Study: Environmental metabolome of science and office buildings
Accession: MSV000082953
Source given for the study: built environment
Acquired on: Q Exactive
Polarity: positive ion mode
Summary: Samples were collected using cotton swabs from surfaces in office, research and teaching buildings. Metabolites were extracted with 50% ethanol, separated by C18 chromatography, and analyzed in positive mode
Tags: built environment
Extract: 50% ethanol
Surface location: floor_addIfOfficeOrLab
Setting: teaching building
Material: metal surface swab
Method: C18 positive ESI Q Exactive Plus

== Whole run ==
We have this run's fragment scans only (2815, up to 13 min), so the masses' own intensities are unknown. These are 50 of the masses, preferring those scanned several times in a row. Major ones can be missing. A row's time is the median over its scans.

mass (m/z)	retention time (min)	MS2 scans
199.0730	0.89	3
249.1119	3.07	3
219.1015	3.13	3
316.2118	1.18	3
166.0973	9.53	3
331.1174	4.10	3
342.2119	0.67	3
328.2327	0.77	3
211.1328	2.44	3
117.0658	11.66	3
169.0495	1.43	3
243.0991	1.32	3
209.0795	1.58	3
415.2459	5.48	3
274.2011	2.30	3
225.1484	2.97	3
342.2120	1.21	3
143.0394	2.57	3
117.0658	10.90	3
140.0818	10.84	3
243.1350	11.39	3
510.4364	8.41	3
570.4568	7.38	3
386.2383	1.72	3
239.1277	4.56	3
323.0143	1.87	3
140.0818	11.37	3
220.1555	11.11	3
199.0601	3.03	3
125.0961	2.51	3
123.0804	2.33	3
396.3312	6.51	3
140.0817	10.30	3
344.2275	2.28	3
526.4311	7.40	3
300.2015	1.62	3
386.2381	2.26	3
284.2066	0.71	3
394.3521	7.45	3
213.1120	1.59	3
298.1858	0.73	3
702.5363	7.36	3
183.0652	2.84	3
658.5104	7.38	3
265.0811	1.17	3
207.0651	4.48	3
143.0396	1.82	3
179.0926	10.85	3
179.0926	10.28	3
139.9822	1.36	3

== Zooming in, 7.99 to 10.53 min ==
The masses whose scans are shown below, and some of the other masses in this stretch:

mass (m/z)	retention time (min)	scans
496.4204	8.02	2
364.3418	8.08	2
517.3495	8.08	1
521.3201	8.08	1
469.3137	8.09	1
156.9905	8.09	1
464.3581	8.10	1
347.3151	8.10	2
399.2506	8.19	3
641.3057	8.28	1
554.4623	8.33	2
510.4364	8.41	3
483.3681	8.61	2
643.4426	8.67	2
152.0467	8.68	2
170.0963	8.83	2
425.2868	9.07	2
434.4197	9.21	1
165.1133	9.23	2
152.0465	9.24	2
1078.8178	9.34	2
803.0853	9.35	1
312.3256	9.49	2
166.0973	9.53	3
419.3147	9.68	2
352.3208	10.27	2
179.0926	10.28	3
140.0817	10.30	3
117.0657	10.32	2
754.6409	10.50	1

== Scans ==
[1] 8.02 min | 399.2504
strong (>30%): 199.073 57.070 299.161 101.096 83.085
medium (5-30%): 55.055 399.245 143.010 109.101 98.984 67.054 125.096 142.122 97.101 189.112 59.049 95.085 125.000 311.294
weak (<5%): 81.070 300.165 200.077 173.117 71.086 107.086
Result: [M+H]+ of C18H39O7P, probably Tri(butoxyethyl)phosphate, CCCCOCCOP(=O)(OCCOCCCC)OCCOCCCC. Estimated probability 0.78.
Structure candidates for C18H39O7P [M+H]+, most likely first: Tri(butoxyethyl)phosphate, CCCCOCCOP(=O)(OCCOCCCC)OCCOCCCC (0.78); none of these (0.22)
Peak assignments: 299.161 C12H28O6P+; 199.073 C6H16O5P+; 189.112 C9H17O4+; 143.010 C2H8O5P+; 125.096 C8H13O+; 125.000 C2H6O4P+; 109.101 C8H13+; 101.096 C6H13O+; 98.984 H4O4P+; 97.101 C7H13+; 95.085 C7H11+; 83.085 C6H11+; 81.070 C6H9+; 67.054 C5H7+; 59.049 C3H7O+; 57.070 C4H9+; 55.055 C4H7+

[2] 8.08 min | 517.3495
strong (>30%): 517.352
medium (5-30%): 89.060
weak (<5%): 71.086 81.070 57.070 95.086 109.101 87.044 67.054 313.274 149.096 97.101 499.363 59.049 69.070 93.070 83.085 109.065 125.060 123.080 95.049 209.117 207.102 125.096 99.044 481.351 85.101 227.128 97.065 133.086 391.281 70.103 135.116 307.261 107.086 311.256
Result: [M+K]+ of C26H54O7; a weak lead is 3,6,9,12,15,18-Hexaoxadotriacontan-1-ol, CCCCCCCCCCCCCCOCCOCCOCCOCCOCCOCCO or something close to it. Estimated probability 0.53. Likely class: Organooxygen compounds. Another ion of the same compound would help confirm this.
Peak assignments: 517.352 C26H54KO7+ (precursor); 313.274 C19H37O3+; 227.128 C12H19O4+; 209.117 C12H17O3+; 149.096 C10H13O+; 135.116 C10H15+; 125.096 C8H13O+; 125.060 C7H9O2+; 123.080 C8H11O+; 109.101 C8H13+; 109.065 C7H9O+; 107.086 C8H11+; 99.044 C5H7O2+; 97.101 C7H13+; 97.065 C6H9O+; 95.086 C7H11+; 95.049 C6H7O+; 93.070 C7H9+; 87.044 C4H7O2+; 85.101 C6H13+; 83.085 C6H11+; 81.070 C6H9+; 71.086 C5H11+; 69.070 C5H9+; 67.054 C5H7+; 59.049 C3H7O+; 57.070 C4H9+

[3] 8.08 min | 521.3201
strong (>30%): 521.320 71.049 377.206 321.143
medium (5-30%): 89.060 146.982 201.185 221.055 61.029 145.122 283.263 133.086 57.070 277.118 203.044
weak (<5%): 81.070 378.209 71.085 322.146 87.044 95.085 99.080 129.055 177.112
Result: By mass alone: 145.122 C8H17O2+, 133.086 C6H13O3+, 89.060 C4H9O2+, 71.049 C4H7O+, 61.029 C2H5O2+, 57.070 C4H9+.

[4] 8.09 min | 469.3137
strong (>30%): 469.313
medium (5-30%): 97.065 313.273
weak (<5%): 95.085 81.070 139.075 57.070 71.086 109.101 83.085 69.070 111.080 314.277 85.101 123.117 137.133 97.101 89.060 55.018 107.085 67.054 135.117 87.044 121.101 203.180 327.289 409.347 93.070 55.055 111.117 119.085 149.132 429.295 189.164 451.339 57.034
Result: Best ion formula, uncertain: C24H46NaO7+. Estimated probability 0.59.
Peak assignments: 469.313 C24H46NaO7+ (precursor); 327.289 C20H39O3+; 313.273 C19H37O3+; 203.180 C15H23+; 189.164 C14H21+; 149.132 C11H17+; 139.075 C8H11O2+; 137.133 C10H17+; 135.117 C10H15+; 123.117 C9H15+; 121.101 C9H13+; 119.085 C9H11+; 111.117 C8H15+; 111.080 C7H11O+; 109.101 C8H13+; 107.085 C8H11+; 97.101 C7H13+; 97.065 C6H9O+; 95.085 C7H11+; 93.070 C7H9+; 87.044 C4H7O2+; 85.101 C6H13+; 83.085 C6H11+; 81.070 C6H9+; 71.086 C5H11+; 69.070 C5H9+; 67.054 C5H7+; 57.070 C4H9+; 57.034 C3H5O+; 55.055 C4H7+; 55.018 C3H3O+

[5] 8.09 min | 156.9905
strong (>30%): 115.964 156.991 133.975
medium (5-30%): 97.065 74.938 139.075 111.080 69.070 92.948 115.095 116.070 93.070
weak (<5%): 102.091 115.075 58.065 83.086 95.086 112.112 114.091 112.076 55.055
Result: Not annotated.

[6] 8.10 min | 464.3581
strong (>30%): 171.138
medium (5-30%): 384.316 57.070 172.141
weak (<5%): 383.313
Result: [M+NH4]+ of C24H46O7, probably Tetraethylene glycol di(2-ethylhexanoate), CCCCC(CC)C(=O)OCCOCCOCCOCCOC(=O)C(CC)CCCC. Estimated probability 0.88. Likely class: Fatty Acyls.
Structure candidates for C24H46O7 [M+NH4]+, most likely first: Tetraethylene glycol di(2-ethylhexanoate), CCCCC(CC)C(=O)OCCOCCOCCOCCOC(=O)C(CC)CCCC (0.88); none of these (0.12)
Peak assignments: 171.138 C10H19O2+; 57.070 C4H9+

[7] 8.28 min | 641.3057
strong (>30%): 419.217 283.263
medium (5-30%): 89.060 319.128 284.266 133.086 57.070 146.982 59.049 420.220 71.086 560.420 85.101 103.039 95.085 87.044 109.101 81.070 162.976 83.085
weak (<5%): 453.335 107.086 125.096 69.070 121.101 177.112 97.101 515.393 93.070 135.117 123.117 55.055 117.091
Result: By mass alone: 133.086 C6H13O3+, 109.101 C8H13+, 103.039 C4H7O3+, 95.085 C7H11+, 89.060 C4H9O2+, 87.044 C4H7O2+, 85.101 C6H13+, 83.085 C6H11+, 81.070 C6H9+, 71.086 C5H11+, 59.049 C3H7O+, 57.070 C4H9+.

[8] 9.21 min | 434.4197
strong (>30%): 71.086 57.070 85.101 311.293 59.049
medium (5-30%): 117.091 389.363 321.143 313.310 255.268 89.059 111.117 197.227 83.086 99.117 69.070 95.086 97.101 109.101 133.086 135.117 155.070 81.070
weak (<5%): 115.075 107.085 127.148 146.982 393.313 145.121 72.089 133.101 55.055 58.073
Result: Best ion formula, uncertain: C25H56NO4+. Estimated probability 0.58.
Peak assignments: 389.363 C23H49O4+ loss of C2H7N; 197.227 C14H29+; 135.117 C10H15+; 127.148 C9H19+; 117.091 C6H13O2+; 115.075 C6H11O2+; 111.117 C8H15+; 109.101 C8H13+; 107.085 C8H11+; 99.117 C7H15+; 97.101 C7H13+; 95.086 C7H11+; 85.101 C6H13+; 83.086 C6H11+; 81.070 C6H9+; 71.086 C5H11+; 69.070 C5H9+; 59.049 C3H7O+; 57.070 C4H9+

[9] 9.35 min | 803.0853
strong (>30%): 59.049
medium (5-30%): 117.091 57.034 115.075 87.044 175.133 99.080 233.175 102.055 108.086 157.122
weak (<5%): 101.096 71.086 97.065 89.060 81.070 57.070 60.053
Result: By mass alone: 157.122 C9H17O2+, 117.091 C6H13O2+, 115.075 C6H11O2+, 102.055 C4H8NO2+, 99.080 C6H11O+, 87.044 C4H7O2+, 59.049 C3H7O+, 57.034 C3H5O+.

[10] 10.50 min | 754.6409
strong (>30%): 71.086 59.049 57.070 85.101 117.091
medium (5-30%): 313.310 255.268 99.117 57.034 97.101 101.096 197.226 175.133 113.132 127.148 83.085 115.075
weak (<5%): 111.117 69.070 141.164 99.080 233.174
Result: Ion C41H88NO10+, likely [M+NH4]+ of C41H84O10; structure open. Estimated probability 0.83.
Structure candidates for C41H84O10 [M+NH4]+, most likely first: CCCCCCCCCCCCCCOCC(C)OCC(C)OCC(C)OCC(C)OCC(C)OCC(C)OCC(C)OCC(C)OCC(C)O (in silico) (0.15); none of these (0.85)
Peak assignments: 313.310 C20H41O2+; 255.268 C17H35O+; 197.226 C14H29+; 175.133 C9H19O3+; 127.148 C9H19+; 117.091 C6H13O2+; 115.075 C6H11O2+; 113.132 C8H17+; 111.117 C8H15+; 101.096 C6H13O+; 99.117 C7H15+; 97.101 C7H13+; 85.101 C6H13+; 83.085 C6H11+; 71.086 C5H11+; 69.070 C5H9+; 59.049 C3H7O+; 57.070 C4H9+; 57.034 C3H5O+

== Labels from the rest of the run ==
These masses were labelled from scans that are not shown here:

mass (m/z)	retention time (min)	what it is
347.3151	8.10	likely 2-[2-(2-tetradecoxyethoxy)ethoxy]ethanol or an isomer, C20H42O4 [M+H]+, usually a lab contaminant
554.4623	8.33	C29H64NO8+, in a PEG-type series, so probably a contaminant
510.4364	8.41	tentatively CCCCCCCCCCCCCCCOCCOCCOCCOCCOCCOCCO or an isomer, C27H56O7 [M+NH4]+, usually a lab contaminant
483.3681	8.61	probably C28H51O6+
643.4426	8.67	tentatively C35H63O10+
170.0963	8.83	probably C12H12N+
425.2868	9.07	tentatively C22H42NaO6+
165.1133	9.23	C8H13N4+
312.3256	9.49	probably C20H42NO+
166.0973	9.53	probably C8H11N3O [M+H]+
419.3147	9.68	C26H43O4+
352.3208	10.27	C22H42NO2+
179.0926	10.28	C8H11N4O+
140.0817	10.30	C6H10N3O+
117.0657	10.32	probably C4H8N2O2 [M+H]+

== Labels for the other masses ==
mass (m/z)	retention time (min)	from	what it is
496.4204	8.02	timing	probably [M+NH4]+ of the molecule that gives 517.3495 (tentatively 3,6,9,12,15,18-Hexaoxadotriacontan-1-ol or an isomer), usually a lab contaminant
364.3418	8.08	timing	probably [M+NH4]+ of the molecule that gives 347.3151 (likely 2-[2-(2-tetradecoxyethoxy)ethoxy]ethanol or an isomer), usually a lab contaminant
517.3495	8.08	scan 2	tentatively 3,6,9,12,15,18-Hexaoxadotriacontan-1-ol or an isomer, C26H54O7 [M+K]+, usually a lab contaminant
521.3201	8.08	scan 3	unknown
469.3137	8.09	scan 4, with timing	probably [M+Na]+ of the molecule that gives 464.3581 (likely Tetraethylene glycol di(2-ethylhexanoate)), usually a lab contaminant
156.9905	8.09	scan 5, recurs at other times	unknown (perhaps background, or a peak's tail)
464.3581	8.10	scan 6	likely Tetraethylene glycol di(2-ethylhexanoate), C24H46O7 [M+NH4]+, usually a lab contaminant
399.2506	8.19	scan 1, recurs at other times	likely Tri(butoxyethyl)phosphate, C18H39O7P [M+H]+, usually a lab contaminant (perhaps background, or a peak's tail)
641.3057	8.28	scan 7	unknown
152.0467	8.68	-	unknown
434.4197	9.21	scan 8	tentatively C25H56NO4+
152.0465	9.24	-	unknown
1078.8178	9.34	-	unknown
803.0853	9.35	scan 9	unknown
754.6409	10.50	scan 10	probably C41H84O10 [M+NH4]+

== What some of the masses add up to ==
- At 8.08 min, 2 masses probably come from one molecule, tentatively 3,6,9,12,15,18-Hexaoxadotriacontan-1-ol or an isomer (C26H54O7), usually a lab contaminant: 517.3495 [M+K]+ and 496.4204 [M+NH4]+.
- At 8.10 min, 2 masses probably come from one molecule, likely Tetraethylene glycol di(2-ethylhexanoate) (C24H46O7), usually a lab contaminant: 464.3581 [M+NH4]+ and 469.3137 [M+Na]+.
- At 8.10 min, 2 masses probably come from one molecule, likely 2-[2-(2-tetradecoxyethoxy)ethoxy]ethanol or an isomer (C20H42O4), usually a lab contaminant: 347.3151 [M+H]+ and 364.3418 [M+NH4]+.